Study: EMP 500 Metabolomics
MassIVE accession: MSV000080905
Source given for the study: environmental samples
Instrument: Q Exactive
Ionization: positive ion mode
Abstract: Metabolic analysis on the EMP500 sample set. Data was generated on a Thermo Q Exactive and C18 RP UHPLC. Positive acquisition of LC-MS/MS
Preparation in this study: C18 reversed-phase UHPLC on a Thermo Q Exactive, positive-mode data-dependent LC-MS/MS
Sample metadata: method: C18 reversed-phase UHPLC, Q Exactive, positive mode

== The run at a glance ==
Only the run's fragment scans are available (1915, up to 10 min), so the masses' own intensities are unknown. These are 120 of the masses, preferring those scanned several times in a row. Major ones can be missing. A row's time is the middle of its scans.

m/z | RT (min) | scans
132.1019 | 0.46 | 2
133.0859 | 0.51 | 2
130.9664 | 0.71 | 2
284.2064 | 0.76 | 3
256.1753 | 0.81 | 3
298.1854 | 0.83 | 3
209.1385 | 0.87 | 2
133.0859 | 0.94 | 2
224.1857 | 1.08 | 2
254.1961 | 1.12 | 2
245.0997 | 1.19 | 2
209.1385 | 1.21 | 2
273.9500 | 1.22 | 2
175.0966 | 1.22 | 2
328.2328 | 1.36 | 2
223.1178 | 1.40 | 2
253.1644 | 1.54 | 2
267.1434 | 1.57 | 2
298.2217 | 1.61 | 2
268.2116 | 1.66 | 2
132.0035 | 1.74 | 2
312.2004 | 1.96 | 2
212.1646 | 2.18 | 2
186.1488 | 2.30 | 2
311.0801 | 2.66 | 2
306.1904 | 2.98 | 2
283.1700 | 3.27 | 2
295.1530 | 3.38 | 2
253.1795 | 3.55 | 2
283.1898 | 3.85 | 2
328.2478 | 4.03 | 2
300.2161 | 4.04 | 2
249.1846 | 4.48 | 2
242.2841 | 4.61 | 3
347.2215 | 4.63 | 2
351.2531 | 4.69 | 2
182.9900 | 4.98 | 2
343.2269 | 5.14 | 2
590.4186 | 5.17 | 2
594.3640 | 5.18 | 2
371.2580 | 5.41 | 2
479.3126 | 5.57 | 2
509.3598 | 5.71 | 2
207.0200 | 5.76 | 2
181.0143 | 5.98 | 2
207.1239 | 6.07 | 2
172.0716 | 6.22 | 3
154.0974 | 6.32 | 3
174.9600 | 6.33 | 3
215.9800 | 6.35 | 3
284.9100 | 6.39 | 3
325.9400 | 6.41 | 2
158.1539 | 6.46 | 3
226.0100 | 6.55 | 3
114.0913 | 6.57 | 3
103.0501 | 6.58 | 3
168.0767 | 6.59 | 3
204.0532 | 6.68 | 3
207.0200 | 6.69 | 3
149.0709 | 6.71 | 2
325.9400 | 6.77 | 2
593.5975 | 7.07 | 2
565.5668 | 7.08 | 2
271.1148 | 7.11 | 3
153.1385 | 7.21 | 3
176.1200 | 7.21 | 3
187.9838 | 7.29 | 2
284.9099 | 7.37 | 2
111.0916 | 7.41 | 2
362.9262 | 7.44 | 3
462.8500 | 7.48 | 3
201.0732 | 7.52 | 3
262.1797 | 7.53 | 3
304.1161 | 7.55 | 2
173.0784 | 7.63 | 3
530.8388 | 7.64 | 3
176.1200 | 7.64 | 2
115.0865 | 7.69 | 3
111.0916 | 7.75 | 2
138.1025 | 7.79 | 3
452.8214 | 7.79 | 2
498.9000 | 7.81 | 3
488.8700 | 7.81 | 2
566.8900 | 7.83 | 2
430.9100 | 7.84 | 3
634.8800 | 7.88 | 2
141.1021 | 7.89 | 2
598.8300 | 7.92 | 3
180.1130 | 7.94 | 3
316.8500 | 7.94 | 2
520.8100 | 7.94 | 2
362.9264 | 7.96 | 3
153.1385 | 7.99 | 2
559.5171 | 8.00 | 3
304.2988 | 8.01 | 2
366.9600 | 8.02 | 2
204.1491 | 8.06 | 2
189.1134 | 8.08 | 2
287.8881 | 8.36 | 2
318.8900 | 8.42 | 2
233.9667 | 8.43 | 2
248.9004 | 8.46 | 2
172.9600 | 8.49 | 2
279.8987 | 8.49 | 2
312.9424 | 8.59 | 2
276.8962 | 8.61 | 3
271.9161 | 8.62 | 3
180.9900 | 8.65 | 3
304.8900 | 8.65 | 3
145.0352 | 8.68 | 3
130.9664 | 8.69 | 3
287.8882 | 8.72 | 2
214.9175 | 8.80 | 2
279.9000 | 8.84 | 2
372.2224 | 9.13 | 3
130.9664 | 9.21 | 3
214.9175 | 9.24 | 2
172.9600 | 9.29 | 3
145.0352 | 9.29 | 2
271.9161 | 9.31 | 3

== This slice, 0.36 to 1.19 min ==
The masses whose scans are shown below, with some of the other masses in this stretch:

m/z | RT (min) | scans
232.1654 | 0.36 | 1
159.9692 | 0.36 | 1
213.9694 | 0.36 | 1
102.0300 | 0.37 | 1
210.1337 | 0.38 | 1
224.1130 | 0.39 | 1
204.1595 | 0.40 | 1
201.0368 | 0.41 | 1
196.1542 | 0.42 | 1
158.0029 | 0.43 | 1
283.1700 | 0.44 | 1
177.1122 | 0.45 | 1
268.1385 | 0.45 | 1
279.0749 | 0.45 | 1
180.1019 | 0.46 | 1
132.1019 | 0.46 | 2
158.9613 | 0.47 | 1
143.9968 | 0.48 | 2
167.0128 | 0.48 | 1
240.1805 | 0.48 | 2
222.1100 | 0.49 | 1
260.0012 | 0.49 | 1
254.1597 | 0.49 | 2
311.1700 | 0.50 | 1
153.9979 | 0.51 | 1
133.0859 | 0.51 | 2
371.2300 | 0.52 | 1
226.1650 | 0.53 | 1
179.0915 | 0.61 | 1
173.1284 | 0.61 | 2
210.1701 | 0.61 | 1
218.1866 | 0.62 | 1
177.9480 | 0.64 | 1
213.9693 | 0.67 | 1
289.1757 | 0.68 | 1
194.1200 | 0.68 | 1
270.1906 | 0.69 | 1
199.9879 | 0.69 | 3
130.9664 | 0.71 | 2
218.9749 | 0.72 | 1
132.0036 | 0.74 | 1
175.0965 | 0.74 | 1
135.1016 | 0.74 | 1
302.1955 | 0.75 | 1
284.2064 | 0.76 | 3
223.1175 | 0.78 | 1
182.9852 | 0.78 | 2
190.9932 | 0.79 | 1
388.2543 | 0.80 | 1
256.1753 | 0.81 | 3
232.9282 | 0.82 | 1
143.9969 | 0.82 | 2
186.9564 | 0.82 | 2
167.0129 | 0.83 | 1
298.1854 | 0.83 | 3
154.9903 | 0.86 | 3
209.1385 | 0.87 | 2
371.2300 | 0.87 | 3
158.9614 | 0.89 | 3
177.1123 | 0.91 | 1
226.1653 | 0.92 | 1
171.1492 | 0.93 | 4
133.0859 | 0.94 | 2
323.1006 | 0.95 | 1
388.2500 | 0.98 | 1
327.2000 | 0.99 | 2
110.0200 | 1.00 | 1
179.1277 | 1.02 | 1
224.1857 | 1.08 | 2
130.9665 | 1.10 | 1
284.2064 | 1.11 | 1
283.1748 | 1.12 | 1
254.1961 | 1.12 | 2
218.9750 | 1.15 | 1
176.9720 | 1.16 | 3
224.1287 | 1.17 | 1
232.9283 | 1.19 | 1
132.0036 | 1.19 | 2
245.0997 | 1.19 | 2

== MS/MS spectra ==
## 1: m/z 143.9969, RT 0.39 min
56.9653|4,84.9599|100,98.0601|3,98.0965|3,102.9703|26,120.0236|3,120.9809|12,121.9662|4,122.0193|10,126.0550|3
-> Reads as inorganic or metal-containing ion. Estimated probability 0.80.

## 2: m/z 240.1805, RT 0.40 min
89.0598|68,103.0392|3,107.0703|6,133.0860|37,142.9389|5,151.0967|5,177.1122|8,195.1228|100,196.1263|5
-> Likely 3,6,9,12-Tetraoxatetradecan-1-ol, CCOCCOCCOCCOCCO (C10H22O5, [M+NH4]+). Estimated probability 0.73.
Fragment ions:
  89.0598 = C4H9O2+
  107.0703 = C4H11O3+ (*OCCOCCO)
  151.0967 = C6H15O4+ (*OCCOCCOCCO)
  177.1122 = C8H17O4+
  195.1228 = C8H19O5+ (loss of C2H7N)
Structure candidates for C10H22O5 [M+NH4]+, most likely first:
  3,6,9,12-Tetraoxatetradecan-1-ol, CCOCCOCCOCCOCCO, p=73%
  none of these, p=27%

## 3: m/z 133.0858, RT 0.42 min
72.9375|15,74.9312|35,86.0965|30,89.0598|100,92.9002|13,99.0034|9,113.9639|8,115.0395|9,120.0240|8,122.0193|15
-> Fragments with one fitting formula: 89.0598 C4H9O2+.

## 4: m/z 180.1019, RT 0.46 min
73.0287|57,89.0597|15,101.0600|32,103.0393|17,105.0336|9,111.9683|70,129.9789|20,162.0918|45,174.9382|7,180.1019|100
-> C10H14NO2+; most likely C10H13NO2 as [M+H]+. No structure assigned. Estimated probability 0.72.
Fragment ions:
  73.0287 = C3H5O2+
  101.0600 = C5H9O2+ (loss of C5H5N)
  105.0336 = C7H5O+ (loss of C3H9NO)
  162.0918 = C10H12NO+ (loss of H2O)
  180.1019 = C10H14NO2+ precursor

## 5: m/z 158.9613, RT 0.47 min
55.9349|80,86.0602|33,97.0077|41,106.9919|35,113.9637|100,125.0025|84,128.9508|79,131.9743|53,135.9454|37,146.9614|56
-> Reads as salt cluster ion. Estimated probability 0.80.

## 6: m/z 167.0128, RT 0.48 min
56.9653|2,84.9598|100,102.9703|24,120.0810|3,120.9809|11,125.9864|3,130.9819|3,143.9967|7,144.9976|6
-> Reads as inorganic or metal-containing ion. Estimated probability 0.80.

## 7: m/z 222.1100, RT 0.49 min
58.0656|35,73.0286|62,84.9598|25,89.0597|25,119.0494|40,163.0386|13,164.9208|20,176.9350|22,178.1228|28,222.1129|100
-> C12H16NO3+; most likely C12H15NO3 as [M+H]+. No structure assigned. Estimated probability 0.80.
Fragment ions:
  58.0656 = C3H8N+
  73.0286 = C3H5O2+
  119.0494 = C8H7O+
  163.0386 = C9H7O3+ (loss of C3H9N)
  178.1228 = C11H16NO+ (loss of CO2)
  222.1129 = C12H16NO3+ precursor

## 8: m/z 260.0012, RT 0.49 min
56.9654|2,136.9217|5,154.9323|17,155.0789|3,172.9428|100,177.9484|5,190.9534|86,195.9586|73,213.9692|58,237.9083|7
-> Reads as inorganic or metal-containing ion. Estimated probability 0.80.

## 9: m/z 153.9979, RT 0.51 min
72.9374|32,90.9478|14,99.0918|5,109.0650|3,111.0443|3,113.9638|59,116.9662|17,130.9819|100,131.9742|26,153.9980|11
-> Reads as inorganic or metal-containing ion. Estimated probability 0.80.

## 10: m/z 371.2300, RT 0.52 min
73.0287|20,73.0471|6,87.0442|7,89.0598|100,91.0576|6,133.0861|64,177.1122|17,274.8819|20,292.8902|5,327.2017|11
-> Likely Octaethylene glycol, OCCOCCOCCOCCOCCOCCOCCOCCO or a close isomer (C16H34O9, [M+H]+). Estimated probability 0.75.
Fragment ions:
  73.0287 = C3H5O2+
  87.0442 = C4H7O2+
  89.0598 = C4H9O2+
  133.0861 = C6H13O3+
  177.1122 = C8H17O4+
  327.2017 = C14H31O8+ (loss of C2H4O)
Structure candidates for C16H34O9 [M+H]+, most likely first:
  Octaethylene glycol, OCCOCCOCCOCCOCCOCCOCCOCCO, p=45%
  none of these, p=55%

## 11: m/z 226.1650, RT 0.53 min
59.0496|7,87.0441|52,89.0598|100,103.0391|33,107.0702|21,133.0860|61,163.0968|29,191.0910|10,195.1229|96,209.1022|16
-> [M+NH4]+ of C9H20O5; best candidate, uncertain: COCCOCCOCCOCCO. Estimated probability 0.67.
Fragment ions:
  59.0496 = C3H7O+
  87.0441 = C4H7O2+
  89.0598 = C4H9O2+
  103.0391 = C4H7O3+
  107.0702 = C4H11O3+
  133.0860 = C6H13O3+
  163.0968 = C7H15O4+
  195.1229 = C8H19O5+ (loss of CH5N)
Structure candidates for C9H20O5 [M+NH4]+, most likely first:
  COCCOCCOCCOCCO, p=67%
  none of these, p=33%

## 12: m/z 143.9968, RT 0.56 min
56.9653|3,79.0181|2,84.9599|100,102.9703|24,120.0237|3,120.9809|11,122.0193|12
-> Reads as inorganic or metal-containing ion. Estimated probability 0.80.

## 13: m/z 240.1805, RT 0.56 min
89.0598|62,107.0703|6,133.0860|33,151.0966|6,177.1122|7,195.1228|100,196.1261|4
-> Likely 3,6,9,12-Tetraoxatetradecan-1-ol, CCOCCOCCOCCOCCO (C10H22O5, [M+NH4]+). Estimated probability 0.73. Class: Organooxygen compounds.
Fragment ions:
  89.0598 = C4H9O2+
  107.0703 = C4H11O3+ (*OCCOCCO)
  151.0966 = C6H15O4+ (*OCCOCCOCCO)
  177.1122 = C8H17O4+
  195.1228 = C8H19O5+ (loss of C2H7N)
Structure candidates for C10H22O5 [M+NH4]+, most likely first:
  3,6,9,12-Tetraoxatetradecan-1-ol, CCOCCOCCOCCOCCO, p=73%
  none of these, p=27%

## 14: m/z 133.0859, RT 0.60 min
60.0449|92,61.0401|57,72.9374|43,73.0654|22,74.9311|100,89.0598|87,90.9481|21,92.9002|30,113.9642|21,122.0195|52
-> Neutral losses: C2H4O2 to 73.0654. Fragments with one fitting formula: 89.0598 C4H9O2+, 73.0654 C4H9O+, 60.0449 C2H6NO+.

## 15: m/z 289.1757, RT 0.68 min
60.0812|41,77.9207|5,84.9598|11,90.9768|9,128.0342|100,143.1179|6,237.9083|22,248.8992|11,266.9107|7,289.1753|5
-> Tentative composition C13H25N2O5+. This ion alone may not settle the call. Estimated probability 0.53.
Fragment ions:
  60.0812 = C3H10N+
  128.0342 = C5H6NO3+
  143.1179 = C7H15N2O+
  289.1753 = C13H25N2O5+ precursor

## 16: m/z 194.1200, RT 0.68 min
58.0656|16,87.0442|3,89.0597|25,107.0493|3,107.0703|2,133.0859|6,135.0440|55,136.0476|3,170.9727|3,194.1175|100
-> C11H16NO2+; most likely C11H15NO2 as [M+H]+. No structure assigned. Estimated probability 0.84.
Fragment ions:
  58.0656 = C3H8N+
  87.0442 = C4H7O2+
  107.0493 = C7H7O+ (loss of C4H9NO)
  135.0440 = C8H7O2+ (loss of C3H9N)
  194.1175 = C11H16NO2+ precursor
Structure candidates for C11H15NO2 [M+H]+, most likely first:
  Butyl 4-aminobenzoate, CCCCOC(=O)c1ccc(N)cc1, p=20%
  pentyl pyridine-4-carboxylate, CCCCCOC(=O)c1ccncc1, p=4%
  none of these, p=76%

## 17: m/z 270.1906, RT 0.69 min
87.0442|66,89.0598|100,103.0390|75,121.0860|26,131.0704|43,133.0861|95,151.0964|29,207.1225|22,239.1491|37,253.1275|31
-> C11H28NO6+; most likely C11H24O6 as [M+NH4]+. No structure assigned. This scan alone may not settle the call. Estimated probability 0.74.
Fragment ions:
  87.0442 = C4H7O2+
  89.0598 = C4H9O2+
  103.0390 = C4H7O3+
  121.0860 = C5H13O3+
  131.0704 = C6H11O3+
  133.0861 = C6H13O3+
  151.0964 = C6H15O4+
  207.1225 = C9H19O5+
  239.1491 = C10H23O6+ (loss of CH5N)

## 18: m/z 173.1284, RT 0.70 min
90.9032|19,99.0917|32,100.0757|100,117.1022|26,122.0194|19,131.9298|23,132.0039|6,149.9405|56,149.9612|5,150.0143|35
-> [M+H]+ of C8H16N2O2; best candidate, uncertain: N-[2-(propanoylamino)ethyl]propanamide, CCC(=O)NCCNC(=O)CC. Estimated probability 0.63.
Fragment ions:
  99.0917 = C5H11N2+ (loss of C3H6O2)
  100.0757 = C5H10NO+ (loss of C3H7NO)
  117.1022 = C5H13N2O+ (loss of C3H4O)
Structure candidates for C8H16N2O2 [M+H]+, most likely first:
  N-[2-(propanoylamino)ethyl]propanamide, CCC(=O)NCCNC(=O)CC, p=63%
  none of these, p=37%

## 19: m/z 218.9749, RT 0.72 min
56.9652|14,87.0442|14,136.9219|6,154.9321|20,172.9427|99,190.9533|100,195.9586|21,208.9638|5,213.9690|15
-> Reads as inorganic or metal-containing ion. Estimated probability 0.80.

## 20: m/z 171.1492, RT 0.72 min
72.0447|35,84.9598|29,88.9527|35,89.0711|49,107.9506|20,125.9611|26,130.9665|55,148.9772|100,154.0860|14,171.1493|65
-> Tentative composition C9H19N2O+. Much of the strong signal is not assigned to this ion.

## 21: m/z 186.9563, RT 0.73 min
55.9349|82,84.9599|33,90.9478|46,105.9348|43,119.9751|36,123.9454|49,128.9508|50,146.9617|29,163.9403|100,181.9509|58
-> Reads as inorganic or metal-containing ion. Estimated probability 0.80.

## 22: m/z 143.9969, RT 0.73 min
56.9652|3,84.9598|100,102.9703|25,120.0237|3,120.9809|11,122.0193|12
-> Reads as inorganic or metal-containing ion. Estimated probability 0.80.

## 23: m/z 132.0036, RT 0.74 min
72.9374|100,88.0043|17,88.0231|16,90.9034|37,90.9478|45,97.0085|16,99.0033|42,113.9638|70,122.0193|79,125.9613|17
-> No annotation.

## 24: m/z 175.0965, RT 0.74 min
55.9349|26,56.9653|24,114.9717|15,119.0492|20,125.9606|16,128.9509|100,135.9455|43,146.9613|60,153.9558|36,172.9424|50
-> The ion is C8H15O4+. This scan alone may not settle the call. Much of the strong signal is not assigned to this ion.

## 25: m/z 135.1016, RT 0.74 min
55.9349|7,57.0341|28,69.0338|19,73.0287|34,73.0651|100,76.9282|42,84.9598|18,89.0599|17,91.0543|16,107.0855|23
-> [M+H]+ of C6H14O3; best candidate, uncertain: 2-(2-Ethoxyethoxy)ethanol, CCOCCOCCO. Estimated probability 0.60. Class: Organooxygen compounds.
Fragment ions:
  57.0341 = C3H5O+
  69.0338 = C4H5O+
  73.0287 = C3H5O2+
  73.0651 = C4H9O+ (loss of C2H6O2)
  89.0599 = C4H9O2+ (loss of C2H6O)
Structure candidates for C6H14O3 [M+H]+, most likely first:
  2-(2-Ethoxyethoxy)ethanol, CCOCCOCCO, p=60%
  none of these, p=40%

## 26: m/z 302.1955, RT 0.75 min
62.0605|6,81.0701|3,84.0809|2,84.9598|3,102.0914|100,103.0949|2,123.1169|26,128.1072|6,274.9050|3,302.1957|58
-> [M+H]+ of C15H27NO5; best candidate, uncertain: CC1(C)CC(OC(=O)CCC(=O)O)CC(C)(C)N1CCO. Estimated probability 0.64.
Fragment ions:
  62.0605 = C2H8NO+
  102.0914 = C5H12NO+
  123.1169 = C9H15+
  128.1072 = C7H14NO+
  302.1957 = C15H28NO5+ precursor
Structure candidates for C15H27NO5 [M+H]+, most likely first:
  CC1(C)CC(OC(=O)CCC(=O)O)CC(C)(C)N1CCO, p=64%
  CC1(C)CC(O)CC(C)(C)N1CCOC(=O)CCC(=O)O, p=5%
  CCON1C(C)(C)CC(OC(=O)CCC(=O)O)CC1(C)C, p=4%
  CC(O)N1C(C)(C)CC(OC(=O)CCC(=O)O)CC1(C)C, p=3%
  none of these, p=24%

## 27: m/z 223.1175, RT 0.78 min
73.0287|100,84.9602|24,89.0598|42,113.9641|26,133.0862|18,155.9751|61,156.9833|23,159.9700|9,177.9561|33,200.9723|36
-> C9H19O6+; most likely C9H18O6 as [M+H]+. No structure assigned. Much of the strong signal is not assigned to this ion.

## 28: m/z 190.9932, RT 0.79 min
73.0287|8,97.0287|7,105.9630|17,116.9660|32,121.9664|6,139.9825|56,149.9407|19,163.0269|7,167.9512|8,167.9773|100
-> Reads as inorganic or metal-containing ion. Estimated probability 0.80.

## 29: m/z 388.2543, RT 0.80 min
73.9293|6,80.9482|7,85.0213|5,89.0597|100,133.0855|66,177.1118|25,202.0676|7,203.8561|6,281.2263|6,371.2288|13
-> Likely Octaethylene glycol, OCCOCCOCCOCCOCCOCCOCCOCCO (C16H34O9, [M+NH4]+). Estimated probability 0.77.
Fragment ions:
  89.0597 = C4H9O2+ (*CCOCCO)
  133.0855 = C6H13O3+ (*CCOCCOCCO)
  177.1118 = C8H17O4+ (*CCOCCOCCOCCO)
  371.2288 = C16H35O9+ (loss of NH3)
Structure candidates for C16H34O9 [M+NH4]+, most likely first:
  Octaethylene glycol, OCCOCCOCCOCCOCCOCCOCCOCCO, p=77%
  none of these, p=23%

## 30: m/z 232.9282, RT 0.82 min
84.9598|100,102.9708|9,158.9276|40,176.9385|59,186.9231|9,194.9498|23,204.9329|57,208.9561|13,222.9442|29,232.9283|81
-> Reads as inorganic or metal-containing ion. Estimated probability 0.80.

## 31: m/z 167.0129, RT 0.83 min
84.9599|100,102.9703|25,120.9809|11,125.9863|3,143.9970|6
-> Reads as inorganic or metal-containing ion. Estimated probability 0.80.

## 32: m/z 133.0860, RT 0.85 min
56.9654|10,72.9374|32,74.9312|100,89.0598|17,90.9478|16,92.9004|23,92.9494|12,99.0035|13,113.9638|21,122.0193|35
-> The ion is C6H13O3+. Possibly formed in the source. Much of the strong signal is not assigned to this ion.

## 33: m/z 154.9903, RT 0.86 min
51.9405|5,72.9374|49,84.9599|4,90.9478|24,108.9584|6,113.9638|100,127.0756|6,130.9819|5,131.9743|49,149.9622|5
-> Reads as inorganic or metal-containing ion. Estimated probability 0.80.

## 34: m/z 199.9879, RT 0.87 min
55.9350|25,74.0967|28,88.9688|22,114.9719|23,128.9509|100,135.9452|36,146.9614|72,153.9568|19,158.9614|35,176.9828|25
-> Reads as inorganic or metal-containing ion. Estimated probability 0.80.

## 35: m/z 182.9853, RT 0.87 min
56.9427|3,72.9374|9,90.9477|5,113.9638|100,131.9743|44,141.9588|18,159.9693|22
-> Reads as inorganic or metal-containing ion. Estimated probability 0.80.

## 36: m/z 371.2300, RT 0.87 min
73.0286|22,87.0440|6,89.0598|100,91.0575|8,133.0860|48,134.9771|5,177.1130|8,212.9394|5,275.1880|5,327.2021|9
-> Likely Octaethylene glycol, OCCOCCOCCOCCOCCOCCOCCOCCO or a close isomer (C16H34O9, [M+H]+). Estimated probability 0.76.
Fragment ions:
  73.0286 = C3H5O2+
  87.0440 = C4H7O2+
  89.0598 = C4H9O2+
  133.0860 = C6H13O3+
  177.1130 = C8H17O4+
  327.2021 = C14H31O8+ (loss of C2H4O)
Structure candidates for C16H34O9 [M+H]+, most likely first:
  Octaethylene glycol, OCCOCCOCCOCCOCCOCCOCCOCCO, p=45%
  none of these, p=55%

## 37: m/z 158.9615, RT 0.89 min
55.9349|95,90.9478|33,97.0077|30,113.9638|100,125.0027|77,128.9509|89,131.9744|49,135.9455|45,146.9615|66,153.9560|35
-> Reads as salt cluster ion. Estimated probability 0.80.

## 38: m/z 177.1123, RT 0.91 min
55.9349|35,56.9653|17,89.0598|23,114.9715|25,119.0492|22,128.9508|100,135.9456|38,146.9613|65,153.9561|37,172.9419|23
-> Reads as inorganic or metal-containing ion. Estimated probability 0.80.

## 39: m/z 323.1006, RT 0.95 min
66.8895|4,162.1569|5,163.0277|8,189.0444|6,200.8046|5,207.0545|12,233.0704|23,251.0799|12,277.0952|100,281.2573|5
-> Reads as metal adduct ion. Estimated probability 0.51.

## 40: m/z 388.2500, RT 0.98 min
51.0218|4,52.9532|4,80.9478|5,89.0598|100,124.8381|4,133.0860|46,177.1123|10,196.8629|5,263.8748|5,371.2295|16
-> Fragments with one fitting formula: 133.0860 C6H13O3+, 89.0598 C4H9O2+. Candidate ion formulas, none certain: C20H38NO4S+ 0.16.

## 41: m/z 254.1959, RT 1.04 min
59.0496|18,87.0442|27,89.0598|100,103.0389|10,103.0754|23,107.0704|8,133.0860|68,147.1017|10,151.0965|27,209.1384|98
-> C11H28NO5+; most likely C11H24O5 as [M+NH4]+. No structure assigned. Estimated probability 0.76.
Fragment ions:
  59.0496 = C3H7O+
  87.0442 = C4H7O2+
  89.0598 = C4H9O2+
  103.0389 = C4H7O3+
  103.0754 = C5H11O2+
  107.0704 = C4H11O3+
  133.0860 = C6H13O3+
  151.0965 = C6H15O4+
  209.1384 = C9H21O5+ (loss of C2H7N)
Structure candidates for C11H24O5 [M+NH4]+, most likely first:
  2-[2-[2-(1-ethoxypropan-2-yloxy)ethoxy]ethoxy]ethanol, CCOCC(C)OCCOCCOCCO, p=15%
  CCOC(C)COCCOCCOCCO (in silico), p=7%
  none of these, p=78%

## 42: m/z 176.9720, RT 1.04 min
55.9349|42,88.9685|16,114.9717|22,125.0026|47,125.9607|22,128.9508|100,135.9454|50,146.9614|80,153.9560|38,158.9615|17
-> Reads as inorganic or metal-containing ion. Estimated probability 0.80.

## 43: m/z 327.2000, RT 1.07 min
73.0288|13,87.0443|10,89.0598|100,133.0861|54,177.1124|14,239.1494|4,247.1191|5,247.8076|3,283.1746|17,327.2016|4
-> Likely heptaethylene glycol, OCCOCCOCCOCCOCCOCCOCCO (C14H30O8, [M+H]+). Estimated probability 0.74.
Fragment ions:
  73.0288 = C3H5O2+
  87.0443 = C4H7O2+
  89.0598 = C4H9O2+ (*CCOCCO)
  133.0861 = C6H13O3+ (*CCOCCOCCO)
  177.1124 = C8H17O4+ (*CCOCCOCCOCCO)
  239.1494 = C10H23O6+ (*OCCOCCOCCOCCOCCO)
  283.1746 = C12H27O7+ (loss of C2H4O)
  327.2016 = C14H31O8+ precursor
Structure candidates for C14H30O8 [M+H]+, most likely first:
  heptaethylene glycol, OCCOCCOCCOCCOCCOCCOCCO, p=74%
  none of these, p=26%

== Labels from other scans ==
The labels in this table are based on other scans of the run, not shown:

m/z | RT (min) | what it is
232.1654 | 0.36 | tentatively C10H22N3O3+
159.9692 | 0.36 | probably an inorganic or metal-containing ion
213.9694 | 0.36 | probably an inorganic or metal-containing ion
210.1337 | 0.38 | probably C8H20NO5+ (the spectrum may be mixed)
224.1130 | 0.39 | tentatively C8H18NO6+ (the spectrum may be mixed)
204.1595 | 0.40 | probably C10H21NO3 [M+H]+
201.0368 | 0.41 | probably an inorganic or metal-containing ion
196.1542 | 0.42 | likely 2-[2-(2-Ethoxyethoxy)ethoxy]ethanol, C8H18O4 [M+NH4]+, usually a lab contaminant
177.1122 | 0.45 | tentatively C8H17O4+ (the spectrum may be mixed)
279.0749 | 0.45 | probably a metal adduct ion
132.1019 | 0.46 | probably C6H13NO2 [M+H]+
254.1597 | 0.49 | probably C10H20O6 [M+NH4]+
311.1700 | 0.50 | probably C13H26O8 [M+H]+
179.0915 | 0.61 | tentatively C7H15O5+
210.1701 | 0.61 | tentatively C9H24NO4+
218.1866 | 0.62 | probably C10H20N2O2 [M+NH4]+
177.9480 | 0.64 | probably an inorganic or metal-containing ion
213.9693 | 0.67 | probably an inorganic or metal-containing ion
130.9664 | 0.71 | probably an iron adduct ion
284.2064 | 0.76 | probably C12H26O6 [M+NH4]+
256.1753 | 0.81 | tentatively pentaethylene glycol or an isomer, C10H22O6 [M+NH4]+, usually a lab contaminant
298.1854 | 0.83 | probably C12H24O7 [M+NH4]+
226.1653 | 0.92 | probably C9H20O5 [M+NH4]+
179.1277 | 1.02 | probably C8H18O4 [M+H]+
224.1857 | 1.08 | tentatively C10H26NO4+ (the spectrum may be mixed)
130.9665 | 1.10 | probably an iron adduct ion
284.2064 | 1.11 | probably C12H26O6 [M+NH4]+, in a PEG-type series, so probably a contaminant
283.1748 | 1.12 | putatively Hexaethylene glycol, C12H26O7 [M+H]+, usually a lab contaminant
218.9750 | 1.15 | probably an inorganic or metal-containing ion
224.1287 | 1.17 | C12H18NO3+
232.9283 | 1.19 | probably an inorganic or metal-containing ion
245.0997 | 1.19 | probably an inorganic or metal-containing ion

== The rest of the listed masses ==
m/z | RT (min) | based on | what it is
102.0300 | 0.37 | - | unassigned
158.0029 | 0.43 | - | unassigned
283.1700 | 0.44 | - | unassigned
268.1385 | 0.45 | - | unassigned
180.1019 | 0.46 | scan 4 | probably C10H13NO2 [M+H]+
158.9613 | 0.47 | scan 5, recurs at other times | probably a salt cluster ion (perhaps background, or a peak's tail)
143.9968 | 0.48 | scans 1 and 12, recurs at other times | probably an inorganic or metal-containing ion (perhaps background, or a peak's tail)
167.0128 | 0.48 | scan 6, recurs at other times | probably an inorganic or metal-containing ion (perhaps background, or a peak's tail)
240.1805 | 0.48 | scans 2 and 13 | likely 3,6,9,12-Tetraoxatetradecan-1-ol, C10H22O5 [M+NH4]+, usually a lab contaminant
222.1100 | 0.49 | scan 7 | probably C12H15NO3 [M+H]+
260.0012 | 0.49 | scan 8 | probably an inorganic or metal-containing ion
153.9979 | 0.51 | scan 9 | probably an inorganic or metal-containing ion
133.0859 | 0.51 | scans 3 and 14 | unassigned
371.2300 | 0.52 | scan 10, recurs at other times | likely Octaethylene glycol or an isomer, C16H34O9 [M+H]+, usually a lab contaminant (perhaps background, or a peak's tail)
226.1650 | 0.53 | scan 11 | tentatively COCCOCCOCCOCCO, C9H20O5 [M+NH4]+, usually a lab contaminant
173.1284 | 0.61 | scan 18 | tentatively N-[2-(propanoylamino)ethyl]propanamide, C8H16N2O2 [M+H]+, usually a lab contaminant
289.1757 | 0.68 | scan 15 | tentatively C13H25N2O5+
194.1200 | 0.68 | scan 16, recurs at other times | probably C11H15NO2 [M+H]+ (perhaps background, or a peak's tail)
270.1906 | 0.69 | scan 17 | probably C11H24O6 [M+NH4]+
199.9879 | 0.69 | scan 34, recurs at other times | probably an inorganic or metal-containing ion (perhaps background, or a peak's tail)
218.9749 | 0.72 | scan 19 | probably an inorganic or metal-containing ion
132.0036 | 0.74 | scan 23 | unassigned
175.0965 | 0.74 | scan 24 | probably C8H15O4+ (the spectrum may be mixed)
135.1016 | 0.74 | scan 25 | tentatively 2-(2-Ethoxyethoxy)ethanol, C6H14O3 [M+H]+, usually a lab contaminant
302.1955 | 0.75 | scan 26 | tentatively CC1(C)CC(OC(=O)CCC(=O)O)CC(C)(C)N1CCO, C15H27NO5 [M+H]+, usually a lab contaminant
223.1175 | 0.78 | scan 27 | probably C9H18O6 [M+H]+ (the spectrum may be mixed)
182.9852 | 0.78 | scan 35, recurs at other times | probably an inorganic or metal-containing ion (perhaps background, or a peak's tail)
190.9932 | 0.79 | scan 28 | probably an inorganic or metal-containing ion
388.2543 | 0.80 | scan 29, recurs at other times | likely Octaethylene glycol, C16H34O9 [M+NH4]+, usually a lab contaminant (perhaps background, or a peak's tail)
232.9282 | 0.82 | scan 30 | probably an inorganic or metal-containing ion
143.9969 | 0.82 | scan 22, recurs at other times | probably an inorganic or metal-containing ion (perhaps background, or a peak's tail)
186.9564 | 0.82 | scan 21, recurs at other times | probably an inorganic or metal-containing ion (perhaps background, or a peak's tail)
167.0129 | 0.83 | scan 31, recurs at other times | probably an inorganic or metal-containing ion (perhaps background, or a peak's tail)
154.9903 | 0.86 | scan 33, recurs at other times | probably an inorganic or metal-containing ion (perhaps background, or a peak's tail)
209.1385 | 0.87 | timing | probably [M+H]+ of the molecule that gives 226.1653 (C9H20O5)
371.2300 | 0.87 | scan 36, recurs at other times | likely Octaethylene glycol or an isomer, C16H34O9 [M+H]+, usually a lab contaminant (perhaps background, or a peak's tail)
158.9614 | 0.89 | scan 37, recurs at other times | probably a salt cluster ion (perhaps background, or a peak's tail)
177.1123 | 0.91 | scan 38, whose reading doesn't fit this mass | unassigned
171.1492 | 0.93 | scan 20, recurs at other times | tentatively C9H19N2O+ (the spectrum may be mixed) (perhaps background, or a peak's tail)
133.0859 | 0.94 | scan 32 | probably C6H13O3+ (the spectrum may be mixed)
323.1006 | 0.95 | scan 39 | probably a metal adduct ion
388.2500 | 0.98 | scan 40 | unassigned
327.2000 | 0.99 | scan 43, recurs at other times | likely heptaethylene glycol, C14H30O8 [M+H]+, usually a lab contaminant (perhaps background, or a peak's tail)
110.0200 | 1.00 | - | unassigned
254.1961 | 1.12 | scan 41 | probably C11H24O5 [M+NH4]+
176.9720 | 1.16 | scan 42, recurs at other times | probably an inorganic or metal-containing ion (perhaps background, or a peak's tail)
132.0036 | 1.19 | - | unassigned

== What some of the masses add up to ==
- At 0.92 min, 2 masses probably come from one molecule, C9H20O5: 226.1653 [M+NH4]+ and 209.1385 [M+H]+.